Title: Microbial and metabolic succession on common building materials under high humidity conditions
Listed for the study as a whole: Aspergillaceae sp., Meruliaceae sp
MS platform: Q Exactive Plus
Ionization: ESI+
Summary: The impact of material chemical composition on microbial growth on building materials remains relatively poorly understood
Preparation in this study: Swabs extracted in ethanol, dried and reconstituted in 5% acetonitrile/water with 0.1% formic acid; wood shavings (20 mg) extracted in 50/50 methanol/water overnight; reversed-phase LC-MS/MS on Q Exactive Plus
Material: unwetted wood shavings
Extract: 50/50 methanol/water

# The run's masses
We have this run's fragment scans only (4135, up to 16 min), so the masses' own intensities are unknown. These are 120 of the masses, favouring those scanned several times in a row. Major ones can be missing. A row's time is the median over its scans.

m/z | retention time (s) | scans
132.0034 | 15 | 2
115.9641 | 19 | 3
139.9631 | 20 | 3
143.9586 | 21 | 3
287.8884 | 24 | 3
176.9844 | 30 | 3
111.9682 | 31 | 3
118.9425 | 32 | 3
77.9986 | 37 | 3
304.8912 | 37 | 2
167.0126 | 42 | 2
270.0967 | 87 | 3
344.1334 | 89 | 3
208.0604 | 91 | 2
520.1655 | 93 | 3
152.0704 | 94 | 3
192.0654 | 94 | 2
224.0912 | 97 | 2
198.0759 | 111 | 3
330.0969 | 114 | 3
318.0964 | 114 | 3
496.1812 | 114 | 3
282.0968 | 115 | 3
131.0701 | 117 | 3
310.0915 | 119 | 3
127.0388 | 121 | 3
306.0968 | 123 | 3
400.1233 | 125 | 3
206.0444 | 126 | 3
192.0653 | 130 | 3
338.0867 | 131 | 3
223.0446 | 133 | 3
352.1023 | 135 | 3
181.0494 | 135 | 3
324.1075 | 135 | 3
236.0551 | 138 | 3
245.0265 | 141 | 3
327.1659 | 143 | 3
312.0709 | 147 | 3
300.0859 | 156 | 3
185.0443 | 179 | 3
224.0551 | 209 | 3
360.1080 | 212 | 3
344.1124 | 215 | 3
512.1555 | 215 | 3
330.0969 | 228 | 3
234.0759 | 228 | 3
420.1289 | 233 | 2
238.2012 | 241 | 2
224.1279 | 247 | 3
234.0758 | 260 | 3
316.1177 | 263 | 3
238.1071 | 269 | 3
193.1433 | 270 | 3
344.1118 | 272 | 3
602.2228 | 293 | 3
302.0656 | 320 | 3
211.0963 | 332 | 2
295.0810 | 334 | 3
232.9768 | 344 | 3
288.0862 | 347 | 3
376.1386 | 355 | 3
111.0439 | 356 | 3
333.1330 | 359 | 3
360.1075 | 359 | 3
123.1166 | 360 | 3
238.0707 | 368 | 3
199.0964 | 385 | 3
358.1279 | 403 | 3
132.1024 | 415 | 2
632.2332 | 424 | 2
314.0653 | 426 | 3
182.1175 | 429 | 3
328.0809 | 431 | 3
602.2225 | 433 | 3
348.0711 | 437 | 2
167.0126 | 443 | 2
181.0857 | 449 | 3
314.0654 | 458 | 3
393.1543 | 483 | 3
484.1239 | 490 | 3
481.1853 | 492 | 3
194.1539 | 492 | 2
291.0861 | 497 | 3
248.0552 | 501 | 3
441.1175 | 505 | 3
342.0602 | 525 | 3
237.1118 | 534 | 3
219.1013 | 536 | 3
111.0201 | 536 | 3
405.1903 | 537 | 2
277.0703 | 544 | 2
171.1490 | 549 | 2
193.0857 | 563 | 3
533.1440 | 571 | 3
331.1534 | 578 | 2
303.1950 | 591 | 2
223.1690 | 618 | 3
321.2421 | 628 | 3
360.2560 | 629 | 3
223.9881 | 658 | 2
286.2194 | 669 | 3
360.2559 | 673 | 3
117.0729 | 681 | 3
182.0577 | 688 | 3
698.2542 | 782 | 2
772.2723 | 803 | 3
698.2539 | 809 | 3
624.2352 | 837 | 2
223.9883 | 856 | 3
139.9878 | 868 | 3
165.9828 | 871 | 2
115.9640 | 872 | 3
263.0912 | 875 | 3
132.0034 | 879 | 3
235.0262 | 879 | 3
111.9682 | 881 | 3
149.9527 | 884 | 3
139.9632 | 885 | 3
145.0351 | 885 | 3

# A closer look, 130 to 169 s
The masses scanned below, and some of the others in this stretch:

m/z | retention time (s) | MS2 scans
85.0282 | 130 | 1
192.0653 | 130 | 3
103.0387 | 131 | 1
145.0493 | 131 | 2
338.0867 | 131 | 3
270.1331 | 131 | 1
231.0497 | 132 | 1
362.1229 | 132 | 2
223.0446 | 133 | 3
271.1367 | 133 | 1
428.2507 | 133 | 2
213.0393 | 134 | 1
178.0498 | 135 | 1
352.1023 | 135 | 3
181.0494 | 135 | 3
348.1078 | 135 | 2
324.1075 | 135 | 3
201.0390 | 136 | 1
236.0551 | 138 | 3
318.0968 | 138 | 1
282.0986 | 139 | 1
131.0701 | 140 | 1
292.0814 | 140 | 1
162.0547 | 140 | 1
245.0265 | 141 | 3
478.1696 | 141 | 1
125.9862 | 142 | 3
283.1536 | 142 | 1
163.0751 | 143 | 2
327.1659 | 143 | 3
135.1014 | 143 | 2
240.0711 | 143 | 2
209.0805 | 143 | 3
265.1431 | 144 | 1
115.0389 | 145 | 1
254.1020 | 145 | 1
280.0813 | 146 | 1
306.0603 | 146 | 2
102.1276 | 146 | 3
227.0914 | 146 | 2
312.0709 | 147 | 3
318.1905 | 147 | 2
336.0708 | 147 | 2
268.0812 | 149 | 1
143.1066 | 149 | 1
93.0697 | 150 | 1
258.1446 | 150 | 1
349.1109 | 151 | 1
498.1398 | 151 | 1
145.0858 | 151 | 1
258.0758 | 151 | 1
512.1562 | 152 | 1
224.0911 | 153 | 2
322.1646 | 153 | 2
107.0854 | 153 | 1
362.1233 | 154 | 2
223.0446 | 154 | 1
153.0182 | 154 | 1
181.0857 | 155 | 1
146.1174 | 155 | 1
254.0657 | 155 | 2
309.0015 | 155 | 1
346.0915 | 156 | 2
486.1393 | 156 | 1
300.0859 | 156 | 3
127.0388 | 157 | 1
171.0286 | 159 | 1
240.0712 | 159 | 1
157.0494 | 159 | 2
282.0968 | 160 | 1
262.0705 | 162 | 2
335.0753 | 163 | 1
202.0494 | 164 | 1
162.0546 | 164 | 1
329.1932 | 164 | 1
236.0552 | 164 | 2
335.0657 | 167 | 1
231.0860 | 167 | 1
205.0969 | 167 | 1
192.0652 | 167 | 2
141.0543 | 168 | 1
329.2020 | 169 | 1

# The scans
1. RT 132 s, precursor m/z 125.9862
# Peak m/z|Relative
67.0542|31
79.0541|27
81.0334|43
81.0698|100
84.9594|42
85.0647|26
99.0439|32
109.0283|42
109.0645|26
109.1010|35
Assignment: No confident match or formula.

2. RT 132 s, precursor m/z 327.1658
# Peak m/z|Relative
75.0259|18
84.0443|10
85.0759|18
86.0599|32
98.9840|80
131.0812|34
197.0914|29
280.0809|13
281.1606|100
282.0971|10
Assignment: Likely formula C14H22N4O5 ([M+H]+, ion C14H23N4O5+).
Assigned peaks: 281.1606 C13H21N4O3+ (CH2O2 lost); 197.0914 C9H13N2O3+; 131.0812 C5H11N2O2+; 86.0599 C4H8NO+; 85.0759 C4H9N2+; 84.0443 C4H6NO+

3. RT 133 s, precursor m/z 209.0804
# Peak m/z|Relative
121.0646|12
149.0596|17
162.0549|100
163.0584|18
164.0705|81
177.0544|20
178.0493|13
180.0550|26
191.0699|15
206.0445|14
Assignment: Ion formula C11H13O4+; adduct and structure open. Some main peaks are unassigned, so the spectrum may be mixed.

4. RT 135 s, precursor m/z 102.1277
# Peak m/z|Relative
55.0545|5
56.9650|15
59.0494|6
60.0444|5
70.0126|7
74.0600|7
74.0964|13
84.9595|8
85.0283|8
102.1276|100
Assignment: Ion formula C6H16N+; adduct and structure open.

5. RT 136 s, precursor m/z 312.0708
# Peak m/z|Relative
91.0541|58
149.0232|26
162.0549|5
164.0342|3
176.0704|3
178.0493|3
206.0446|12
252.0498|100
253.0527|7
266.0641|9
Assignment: Likely formula C13H13NO8 ([M+H]+, ion C13H14NO8+).
Assigned peaks: 252.0498 C11H10NO6+ (C2H4O2 lost); 206.0446 C10H8NO4+; 162.0549 C9H8NO2+; 149.0232 C8H5O3+; 91.0541 C7H7+

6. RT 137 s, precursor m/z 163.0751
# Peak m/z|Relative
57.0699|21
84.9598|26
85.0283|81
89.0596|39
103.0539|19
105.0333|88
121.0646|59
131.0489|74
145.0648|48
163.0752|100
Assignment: Ion formula C10H11O2+; adduct and structure open.
Assigned peaks: 163.0752 precursor; 145.0648 C10H9O+ (H2O lost); 131.0489 C9H7O+ (CH4O lost); 121.0646 C8H9O+ (C2H2O lost); 105.0333 C7H5O+ (C3H6O lost); 103.0539 C8H7+ (C2H4O2 lost); 85.0283 C4H5O2+ (C6H6 lost)

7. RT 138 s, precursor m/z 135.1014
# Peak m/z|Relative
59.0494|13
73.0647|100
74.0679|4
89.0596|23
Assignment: Ion formula C6H15O3+; adduct and structure open.
Assigned peaks: 89.0596 C4H9O2+ (C2H6O lost); 73.0647 C4H9O+ (C2H6O2 lost); 59.0494 C3H7O+ (C3H8O2 lost)

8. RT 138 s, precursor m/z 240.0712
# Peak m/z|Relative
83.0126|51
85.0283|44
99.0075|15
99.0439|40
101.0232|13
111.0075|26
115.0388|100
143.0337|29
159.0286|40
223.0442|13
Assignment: Likely formula C7H10O8 ([M+NH4]+, ion C7H14NO8+).
Assigned peaks: 223.0442 C7H11O8+ (NH3 lost); 159.0286 C6H7O5+; 143.0337 C6H7O4+; 115.0388 C5H7O3+; 111.0075 C5H3O3+; 101.0232 C4H5O3+; 99.0439 C5H7O2+; 99.0075 C4H3O3+; 85.0283 C4H5O2+; 83.0126 C4H3O2+

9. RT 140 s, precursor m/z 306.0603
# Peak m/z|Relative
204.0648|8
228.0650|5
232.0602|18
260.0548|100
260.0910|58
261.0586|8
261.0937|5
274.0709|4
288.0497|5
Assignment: Tentative composition C14H12NO7+.
Assigned peaks: 288.0497 C14H10NO6+ (H2O lost); 260.0548 C13H10NO5+ (CH2O2 lost); 232.0602 C12H10NO4+ (C2H2O3 lost); 228.0650 C13H10NO3+ (CH2O4 lost); 204.0648 C11H10NO3+

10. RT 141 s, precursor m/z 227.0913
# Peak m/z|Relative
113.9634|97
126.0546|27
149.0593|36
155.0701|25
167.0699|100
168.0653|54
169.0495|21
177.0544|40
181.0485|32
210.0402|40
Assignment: Ion formula C11H15O5+; adduct and structure open.
Assigned peaks: 181.0485 C9H9O4+ (C2H6O lost); 177.0544 C10H9O3+; 169.0495 C8H9O4+ (C3H6O lost); 167.0699 C9H11O3+ (C2H4O2 lost); 155.0701 C8H11O3+ (C3H4O2 lost); 149.0593 C9H9O2+ (C2H6O3 lost)
Ranked candidates for C11H14O5 [M+H]+: Genipin, COC(=O)C1=COC(O)C2C(CO)=CCC12 (0.10); COC(=O)C1=COC(O)C2C1CC1OC12C (0.04); none of these (0.86)

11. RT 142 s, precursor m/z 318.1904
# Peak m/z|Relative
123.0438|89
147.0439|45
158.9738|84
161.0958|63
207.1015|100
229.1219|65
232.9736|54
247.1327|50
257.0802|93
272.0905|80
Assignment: Tentative composition C15H28NO6+.
Assigned peaks: 247.1327 C15H19O3+; 229.1219 C15H17O2+; 207.1015 C12H15O3+; 161.0958 C11H13O+; 147.0439 C9H7O2+; 123.0438 C7H7O2+

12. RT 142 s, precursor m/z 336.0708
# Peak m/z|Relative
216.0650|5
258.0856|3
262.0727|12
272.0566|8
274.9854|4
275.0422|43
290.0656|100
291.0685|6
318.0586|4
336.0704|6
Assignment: Likely formula C15H13NO8 ([M+H]+, ion C15H14NO8+).
Assigned peaks: 336.0704 precursor; 290.0656 C14H12NO6+ (CH2O2 lost); 275.0422 C13H9NO6+•; 216.0650 C12H10NO3+

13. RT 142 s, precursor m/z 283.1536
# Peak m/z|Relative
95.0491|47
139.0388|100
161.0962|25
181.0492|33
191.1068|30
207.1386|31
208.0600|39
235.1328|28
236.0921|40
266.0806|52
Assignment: Likely formula C15H22O5 ([M+H]+, ion C15H23O5+).
Assigned peaks: 235.1328 C14H19O3+ (CH4O2 lost); 207.1386 C13H19O2+ (C2H4O3 lost); 191.1068 C12H15O2+ (C3H8O3 lost); 181.0492 C9H9O4+; 161.0962 C11H13O+; 139.0388 C7H7O3+; 95.0491 C6H7O+

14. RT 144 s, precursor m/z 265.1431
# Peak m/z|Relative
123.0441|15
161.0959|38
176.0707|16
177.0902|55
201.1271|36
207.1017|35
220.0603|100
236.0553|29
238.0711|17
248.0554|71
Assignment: Likely formula C15H20O4 ([M+H]+, ion C15H21O4+).
Assigned peaks: 207.1017 C12H15O3+ (C3H6O lost); 201.1271 C14H17O+ (CH2O2 + H2O lost); 177.0902 C11H13O2+ (C4H8O2 lost); 161.0959 C11H13O+; 123.0441 C7H7O2+

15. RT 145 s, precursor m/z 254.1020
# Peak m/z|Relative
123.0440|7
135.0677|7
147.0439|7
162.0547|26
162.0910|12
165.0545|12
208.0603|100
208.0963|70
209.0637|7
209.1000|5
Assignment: Likely formula C12H15NO5 ([M+H]+, ion C12H16NO5+).
Assigned peaks: 208.0963 C11H14NO3+ (CH2O2 lost); 208.0603 C10H10NO4+ (C2H6O lost); 165.0545 C9H9O3+ (C3H7NO2 lost); 162.0910 C10H12NO+ (C2H4O4 lost); 162.0547 C9H8NO2+ (C3H8O3 lost); 147.0439 C9H7O2+; 123.0440 C7H7O2+

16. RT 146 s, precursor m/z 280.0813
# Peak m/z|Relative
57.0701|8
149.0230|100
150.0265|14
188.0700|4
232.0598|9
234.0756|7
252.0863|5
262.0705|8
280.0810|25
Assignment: Tentative composition C13H14NO6+. Another ion of the same compound would help confirm this.
Assigned peaks: 280.0810 precursor; 262.0705 C13H12NO5+ (H2O lost); 252.0863 C12H14NO5+ (CO lost); 234.0756 C12H12NO4+ (CH2O2 lost); 232.0598 C12H10NO4+ (CH4O2 lost); 149.0230 C8H5O3+; 57.0701 C4H9+

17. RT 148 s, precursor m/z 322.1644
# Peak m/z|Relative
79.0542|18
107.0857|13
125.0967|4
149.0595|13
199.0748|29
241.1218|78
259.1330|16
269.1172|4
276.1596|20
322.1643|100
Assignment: Ion formula C17H24NO5+; adduct and structure open.
Assigned peaks: 322.1643 precursor; 276.1596 C16H22NO3+ (CH2O2 lost); 269.1172 C17H17O3+ (2 H2O + NH3 lost); 259.1330 C16H19O3+ (CH5NO2 lost); 241.1218 C16H17O2+; 149.0595 C9H9O2+; 125.0967 C8H13O+; 107.0857 C8H11+; 79.0542 C6H7+

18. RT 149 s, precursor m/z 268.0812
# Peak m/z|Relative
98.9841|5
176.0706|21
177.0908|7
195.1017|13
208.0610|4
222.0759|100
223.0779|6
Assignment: Likely formula C12H13NO6 ([M+H]+, ion C12H14NO6+).
Assigned peaks: 222.0759 C11H12NO4+ (CH2O2 lost); 208.0610 C10H10NO4+ (C2H4O2 lost); 177.0908 C11H13O2+ (CHNO4 lost); 176.0706 C10H10NO2+ (C2H4O4 lost)

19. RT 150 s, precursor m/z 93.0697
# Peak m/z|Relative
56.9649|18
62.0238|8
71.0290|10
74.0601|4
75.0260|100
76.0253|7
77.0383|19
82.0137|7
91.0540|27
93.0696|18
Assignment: Ion formula C7H9+; adduct and structure open. Some main peaks are unassigned, so the spectrum may be mixed.

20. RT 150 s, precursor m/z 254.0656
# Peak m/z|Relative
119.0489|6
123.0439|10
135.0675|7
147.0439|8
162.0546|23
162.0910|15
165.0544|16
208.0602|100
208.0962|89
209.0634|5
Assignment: Likely formula C11H11NO6 ([M+H]+, ion C11H12NO6+). Class: Carboxylic acids and derivatives.
Assigned peaks: 208.0602 C10H10NO4+ (CH2O2 lost); 165.0544 C9H9O3+ (C2H3NO3 lost); 162.0546 C9H8NO2+ (C2H4O4 lost); 147.0439 C9H7O2+; 123.0439 C7H7O2+; 119.0489 C8H7O+
Ranked candidates for C11H11NO6 [M+H]+: 3-(4-hydroxyphenyl)-2-(oxaloamino)propanoic acid, O=C(O)C(=O)NC(Cc1ccc(O)cc1)C(=O)O (in silico) (0.16); none of these (0.84)

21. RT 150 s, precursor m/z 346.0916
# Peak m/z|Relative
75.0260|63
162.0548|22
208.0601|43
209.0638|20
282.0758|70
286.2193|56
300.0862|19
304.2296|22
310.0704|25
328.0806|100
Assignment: Likely formula C17H15NO7 ([M+H]+, ion C17H16NO7+).
Assigned peaks: 328.0806 C17H14NO6+ (H2O lost); 310.0704 C17H12NO5+ (2 H2O lost); 300.0862 C16H14NO5+ (CH2O2 lost); 282.0758 C16H12NO4+ (CH2O2 + H2O lost); 208.0601 C10H10NO4+; 162.0548 C9H8NO2+

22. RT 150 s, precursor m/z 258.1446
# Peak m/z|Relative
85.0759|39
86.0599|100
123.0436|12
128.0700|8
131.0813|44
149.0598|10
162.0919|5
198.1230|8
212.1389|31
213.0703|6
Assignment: Likely formula C11H19N3O4 ([M+H]+, ion C11H20N3O4+).
Assigned peaks: 212.1389 C10H18N3O2+ (CH2O2 lost); 198.1230 C9H16N3O2+ (C2H4O2 lost); 162.0919 C10H12NO+; 149.0598 C9H9O2+; 131.0813 C5H11N2O2+; 128.0700 C6H10NO2+; 123.0436 C7H7O2+; 86.0599 C4H8NO+; 85.0759 C4H9N2+

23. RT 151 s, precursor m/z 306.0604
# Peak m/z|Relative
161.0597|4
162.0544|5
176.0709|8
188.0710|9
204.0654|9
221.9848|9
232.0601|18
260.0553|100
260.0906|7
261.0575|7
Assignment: Tentative composition C14H12NO7+.
Assigned peaks: 260.0553 C13H10NO5+ (CH2O2 lost); 232.0601 C12H10NO4+ (C2H2O3 lost); 204.0654 C11H10NO3+; 188.0710 C11H10NO2+; 176.0709 C10H10NO2+; 162.0544 C9H8NO2+

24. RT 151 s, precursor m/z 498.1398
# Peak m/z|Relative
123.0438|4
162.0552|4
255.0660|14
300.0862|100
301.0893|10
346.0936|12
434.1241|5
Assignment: Formula candidates: C26H28NO5S2+, score 0.09.

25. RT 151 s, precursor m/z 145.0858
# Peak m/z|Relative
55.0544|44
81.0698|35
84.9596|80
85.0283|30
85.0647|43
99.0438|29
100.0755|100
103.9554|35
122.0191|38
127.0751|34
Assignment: Likely formula C7H12O3 ([M+H]+, ion C7H13O3+). Some main peaks are unassigned, so the spectrum may be mixed.

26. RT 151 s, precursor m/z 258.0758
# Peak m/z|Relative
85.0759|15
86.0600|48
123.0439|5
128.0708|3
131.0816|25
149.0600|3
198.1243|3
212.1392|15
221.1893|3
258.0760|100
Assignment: Low-mass fragments fit 131.0816 C5H11N2O2+, 128.0708 C6H10NO2+, 123.0439 C7H7O2+, 86.0600 C4H8NO+, 85.0759 C4H9N2+.

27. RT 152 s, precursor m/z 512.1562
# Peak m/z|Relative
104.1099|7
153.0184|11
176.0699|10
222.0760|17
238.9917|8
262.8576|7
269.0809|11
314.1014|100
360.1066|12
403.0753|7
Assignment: Formula candidates: C26H26NO10+, score 0.26.

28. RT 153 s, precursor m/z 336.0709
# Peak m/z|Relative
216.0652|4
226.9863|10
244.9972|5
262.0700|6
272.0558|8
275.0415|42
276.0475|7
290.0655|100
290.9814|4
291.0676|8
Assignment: Likely formula C15H13NO8 ([M+H]+, ion C15H14NO8+).
Assigned peaks: 290.0655 C14H12NO6+ (CH2O2 lost); 275.0415 C13H9NO6+•; 272.0558 C14H10NO5+ (CH2O2 + H2O lost); 262.0700 C13H12NO5+ (C2H2O3 lost)

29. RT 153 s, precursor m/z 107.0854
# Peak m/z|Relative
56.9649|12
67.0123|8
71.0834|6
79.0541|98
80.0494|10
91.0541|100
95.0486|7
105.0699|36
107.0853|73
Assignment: Ion formula C8H11+; adduct and structure open.
Assigned peaks: 107.0853 precursor; 91.0541 C7H7+ (CH4 lost); 79.0541 C6H7+ (C2H4 lost)
Ranked candidates for C8H12O [M+H-H2O]+: 2,5-dimethylcyclohexa-2,4-dien-1-ol, CC1=CC=C(C)C(O)C1 (0.07); 1,5-dimethylcyclohexa-2,4-dien-1-ol, CC1=CC=CC(C)(O)C1 (0.06); 1,4-dimethylcyclohexa-2,4-dien-1-ol, CC1=CCC(C)(O)C=C1 (0.05); none of these (0.82)

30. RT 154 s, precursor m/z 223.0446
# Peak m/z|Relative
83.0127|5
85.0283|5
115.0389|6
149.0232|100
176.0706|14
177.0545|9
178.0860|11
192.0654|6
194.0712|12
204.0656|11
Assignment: Likely formula C7H10O8 ([M+H]+, ion C7H11O8+). Some main peaks are unassigned, so the spectrum may be mixed.

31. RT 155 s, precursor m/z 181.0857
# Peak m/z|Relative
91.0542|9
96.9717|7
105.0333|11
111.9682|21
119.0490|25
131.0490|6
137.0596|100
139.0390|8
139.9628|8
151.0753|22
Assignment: Ion formula C10H13O3+; adduct and structure open.
Assigned peaks: 151.0753 C9H11O2+ (CH2O lost); 139.0390 C7H7O3+ (C3H6 lost); 137.0596 C8H9O2+ (C2H4O lost); 131.0490 C9H7O+; 119.0490 C8H7O+ (C2H6O2 lost); 105.0333 C7H5O+ (C3H8O2 lost); 91.0542 C7H7+ (C3H6O3 lost)
Ranked candidates for C10H12O3 [M+H]+: Coniferyl alcohol, COc1cc(C=CCO)ccc1O (0.11); none of these (0.89)

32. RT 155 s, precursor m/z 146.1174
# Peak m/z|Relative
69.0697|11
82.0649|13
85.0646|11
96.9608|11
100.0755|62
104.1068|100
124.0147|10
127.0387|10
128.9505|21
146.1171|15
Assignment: Ion formula C7H16NO2+; adduct and structure open.
Assigned peaks: 146.1171 precursor; 104.1068 C5H14NO+ (C2H2O lost); 100.0755 C5H10NO+ (C2H6O lost); 85.0646 C5H9O+ (C2H7NO lost); 82.0649 C5H8N+; 69.0697 C5H9+ (C2H7NO2 lost)

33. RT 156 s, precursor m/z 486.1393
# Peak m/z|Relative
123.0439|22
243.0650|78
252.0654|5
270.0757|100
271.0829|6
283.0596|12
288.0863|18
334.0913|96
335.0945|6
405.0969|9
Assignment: Likely formula C24H23NO10 ([M+H]+, ion C24H24NO10+).
Assigned peaks: 405.0969 C23H17O7+; 334.0913 C16H16NO7+; 288.0863 C15H14NO5+; 283.0596 C16H11O5+; 270.0757 C15H12NO4+; 252.0654 C15H10NO3+; 243.0650 C14H11O4+; 123.0439 C7H7O2+

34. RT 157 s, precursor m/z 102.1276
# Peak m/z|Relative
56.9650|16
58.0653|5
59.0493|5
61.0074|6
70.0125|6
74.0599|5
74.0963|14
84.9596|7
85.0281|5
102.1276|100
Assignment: Ion formula C6H16N+; adduct and structure open.

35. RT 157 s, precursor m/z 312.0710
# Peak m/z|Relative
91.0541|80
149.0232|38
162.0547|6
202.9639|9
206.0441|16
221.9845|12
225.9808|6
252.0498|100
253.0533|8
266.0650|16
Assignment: Likely formula C13H13NO8 ([M+H]+, ion C13H14NO8+).
Assigned peaks: 266.0650 C12H12NO6+ (CH2O2 lost); 252.0498 C11H10NO6+ (C2H4O2 lost); 206.0441 C10H8NO4+; 162.0547 C9H8NO2+; 149.0232 C8H5O3+; 91.0541 C7H7+

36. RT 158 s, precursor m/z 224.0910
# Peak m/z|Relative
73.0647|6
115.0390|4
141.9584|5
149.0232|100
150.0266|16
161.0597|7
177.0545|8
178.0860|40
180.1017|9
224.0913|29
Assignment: Likely formula C11H13NO4 ([M+H]+, ion C11H14NO4+).
Assigned peaks: 224.0913 precursor; 180.1017 C10H14NO2+ (CO2 lost); 178.0860 C10H12NO2+ (CH2O2 lost); 177.0545 C10H9O3+ (CH5NO lost); 161.0597 C10H9O2+ (CH5NO2 lost); 149.0232 C8H5O3+ (C3H9NO lost); 115.0390 C5H7O3+; 73.0647 C4H9O+

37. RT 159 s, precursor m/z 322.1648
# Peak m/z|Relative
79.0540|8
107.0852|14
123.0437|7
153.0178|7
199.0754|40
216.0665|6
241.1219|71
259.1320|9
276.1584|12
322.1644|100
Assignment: Ion formula C17H24NO5+; adduct and structure open.
Assigned peaks: 322.1644 precursor; 276.1584 C16H22NO3+ (CH2O2 lost); 259.1320 C16H19O3+ (CH5NO2 lost); 241.1219 C16H17O2+; 153.0178 C7H5O4+; 123.0437 C7H7O2+; 107.0852 C8H11+; 79.0540 C6H7+

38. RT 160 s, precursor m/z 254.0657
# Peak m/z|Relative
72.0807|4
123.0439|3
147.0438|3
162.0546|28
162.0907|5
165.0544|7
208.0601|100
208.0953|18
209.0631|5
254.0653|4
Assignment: Level 3: related to the [M+H]+ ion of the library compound, O=C(O)CNC(Cc1ccc(O)cc1)C(=O)O, with +O -H2 (+13.9793 Da). Ion C11H12NO6+, neutral C11H11NO6. Most simply CH2 oxidized to a carbonyl, position undetermined. The formula is firmer than the structure.
Assigned peaks: 254.0653 precursor; 208.0601 C10H10NO4+ (CH2O2 lost); 165.0544 C9H9O3+ (C2H3NO3 lost); 162.0546 C9H8NO2+ (C2H4O4 lost); 147.0438 C9H7O2+; 123.0439 C7H7O2+

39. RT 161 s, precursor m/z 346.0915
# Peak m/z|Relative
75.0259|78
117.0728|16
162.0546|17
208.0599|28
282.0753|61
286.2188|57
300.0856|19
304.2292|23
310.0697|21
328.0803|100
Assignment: Likely formula C17H15NO7 ([M+H]+, ion C17H16NO7+).
Assigned peaks: 328.0803 C17H14NO6+ (H2O lost); 310.0697 C17H12NO5+ (2 H2O lost); 300.0856 C16H14NO5+ (CH2O2 lost); 282.0753 C16H12NO4+ (CH2O2 + H2O lost); 208.0599 C10H10NO4+; 162.0546 C9H8NO2+

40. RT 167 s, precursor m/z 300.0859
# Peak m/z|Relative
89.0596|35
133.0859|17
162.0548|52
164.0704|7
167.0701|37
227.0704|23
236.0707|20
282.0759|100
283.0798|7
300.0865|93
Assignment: Tentative composition C16H14NO5+.
Assigned peaks: 300.0865 precursor; 282.0759 C16H12NO4+ (H2O lost); 236.0707 C15H10NO2+ (CH2O2 + H2O lost); 227.0704 C14H11O3+ (C2H3NO2 lost); 164.0704 C9H10NO2+; 162.0548 C9H8NO2+

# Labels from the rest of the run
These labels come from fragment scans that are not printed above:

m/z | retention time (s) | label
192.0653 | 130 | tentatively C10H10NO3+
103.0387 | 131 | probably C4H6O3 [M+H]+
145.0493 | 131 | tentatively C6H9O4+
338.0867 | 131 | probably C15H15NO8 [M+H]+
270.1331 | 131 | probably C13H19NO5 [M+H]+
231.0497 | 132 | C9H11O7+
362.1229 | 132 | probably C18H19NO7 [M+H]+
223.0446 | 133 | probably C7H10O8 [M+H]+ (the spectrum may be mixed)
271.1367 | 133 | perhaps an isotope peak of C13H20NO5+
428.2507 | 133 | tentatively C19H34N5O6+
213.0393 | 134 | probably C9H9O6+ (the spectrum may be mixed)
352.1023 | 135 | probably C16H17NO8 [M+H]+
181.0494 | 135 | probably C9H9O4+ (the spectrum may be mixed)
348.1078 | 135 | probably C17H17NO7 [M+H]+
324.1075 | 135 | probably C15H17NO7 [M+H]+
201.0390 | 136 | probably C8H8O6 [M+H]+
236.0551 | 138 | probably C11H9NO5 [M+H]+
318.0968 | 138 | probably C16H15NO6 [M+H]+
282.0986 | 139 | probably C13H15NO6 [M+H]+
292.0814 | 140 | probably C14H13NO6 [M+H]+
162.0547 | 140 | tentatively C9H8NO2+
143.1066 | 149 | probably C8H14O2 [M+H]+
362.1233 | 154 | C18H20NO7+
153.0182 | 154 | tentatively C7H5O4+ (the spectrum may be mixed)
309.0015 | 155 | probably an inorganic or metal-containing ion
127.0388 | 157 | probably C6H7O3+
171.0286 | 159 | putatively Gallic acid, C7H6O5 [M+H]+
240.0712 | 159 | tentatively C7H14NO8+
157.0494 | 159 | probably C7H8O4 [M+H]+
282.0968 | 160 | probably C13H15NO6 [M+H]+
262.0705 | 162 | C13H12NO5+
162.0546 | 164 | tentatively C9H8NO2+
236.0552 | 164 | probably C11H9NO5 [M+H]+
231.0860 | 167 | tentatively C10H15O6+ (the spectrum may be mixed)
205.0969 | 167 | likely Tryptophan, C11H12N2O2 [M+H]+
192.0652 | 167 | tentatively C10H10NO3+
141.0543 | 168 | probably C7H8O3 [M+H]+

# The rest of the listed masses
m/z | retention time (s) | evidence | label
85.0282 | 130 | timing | probably [M+H-H2O]+ of the molecule that gives 103.0387 (C4H6O3)
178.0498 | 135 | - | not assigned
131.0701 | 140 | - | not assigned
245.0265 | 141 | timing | probably [M+Na]+ of the molecule that gives 240.0711 (C7H10O8)
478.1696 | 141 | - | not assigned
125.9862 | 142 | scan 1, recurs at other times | not assigned (perhaps background, or a peak's tail)
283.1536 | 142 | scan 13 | probably C15H22O5 [M+H]+
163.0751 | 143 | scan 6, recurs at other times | C10H11O2+ (perhaps background, or a peak's tail)
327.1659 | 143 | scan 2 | probably C14H22N4O5 [M+H]+
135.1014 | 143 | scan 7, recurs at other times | C6H15O3+ (perhaps background, or a peak's tail)
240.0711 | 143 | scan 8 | probably C7H10O8 [M+NH4]+
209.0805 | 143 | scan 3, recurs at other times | probably C11H13O4+ (the spectrum may be mixed) (perhaps background, or a peak's tail)
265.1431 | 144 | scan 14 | probably C15H20O4 [M+H]+
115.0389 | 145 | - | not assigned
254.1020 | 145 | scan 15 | probably C12H15NO5 [M+H]+
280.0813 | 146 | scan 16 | tentatively C13H14NO6+
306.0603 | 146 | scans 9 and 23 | tentatively C14H12NO7+
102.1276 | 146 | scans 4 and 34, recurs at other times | probably C6H16N+ (perhaps background, or a peak's tail)
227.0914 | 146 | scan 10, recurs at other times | C11H15O5+ (perhaps background, or a peak's tail)
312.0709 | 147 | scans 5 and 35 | probably C13H13NO8 [M+H]+
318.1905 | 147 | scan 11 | tentatively C15H28NO6+
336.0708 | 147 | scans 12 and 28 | probably C15H13NO8 [M+H]+
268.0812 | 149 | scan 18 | probably C12H13NO6 [M+H]+
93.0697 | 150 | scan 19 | probably C7H9+ (the spectrum may be mixed)
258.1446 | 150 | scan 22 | probably C11H19N3O4 [M+H]+
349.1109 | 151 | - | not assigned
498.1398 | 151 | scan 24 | not assigned
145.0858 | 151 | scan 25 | probably C7H12O3 [M+H]+ (the spectrum may be mixed)
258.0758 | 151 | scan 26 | not assigned
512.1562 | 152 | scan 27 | not assigned
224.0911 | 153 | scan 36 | probably C11H13NO4 [M+H]+
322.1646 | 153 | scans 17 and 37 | C17H24NO5+
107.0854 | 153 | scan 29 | C8H11+
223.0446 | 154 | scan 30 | probably C7H10O8 [M+H]+ (the spectrum may be mixed)
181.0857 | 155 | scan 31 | C10H13O3+
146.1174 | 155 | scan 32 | C7H16NO2+
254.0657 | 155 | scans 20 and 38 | probably C11H11NO6 [M+H]+
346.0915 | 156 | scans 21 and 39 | probably C17H15NO7 [M+H]+
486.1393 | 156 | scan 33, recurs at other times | probably C24H23NO10 [M+H]+ (perhaps background, or a peak's tail)
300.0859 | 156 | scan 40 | tentatively C16H14NO5+
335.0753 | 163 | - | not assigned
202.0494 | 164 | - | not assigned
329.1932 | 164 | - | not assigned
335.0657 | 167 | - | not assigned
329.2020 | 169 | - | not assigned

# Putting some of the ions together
- At 131 s, 2 masses probably come from one molecule, C4H6O3: 103.0387 [M+H]+ and 85.0282 [M+H-H2O]+.
- At 143 s, 2 masses probably come from one molecule, C7H10O8: 240.0711 [M+NH4]+ and 245.0265 [M+Na]+.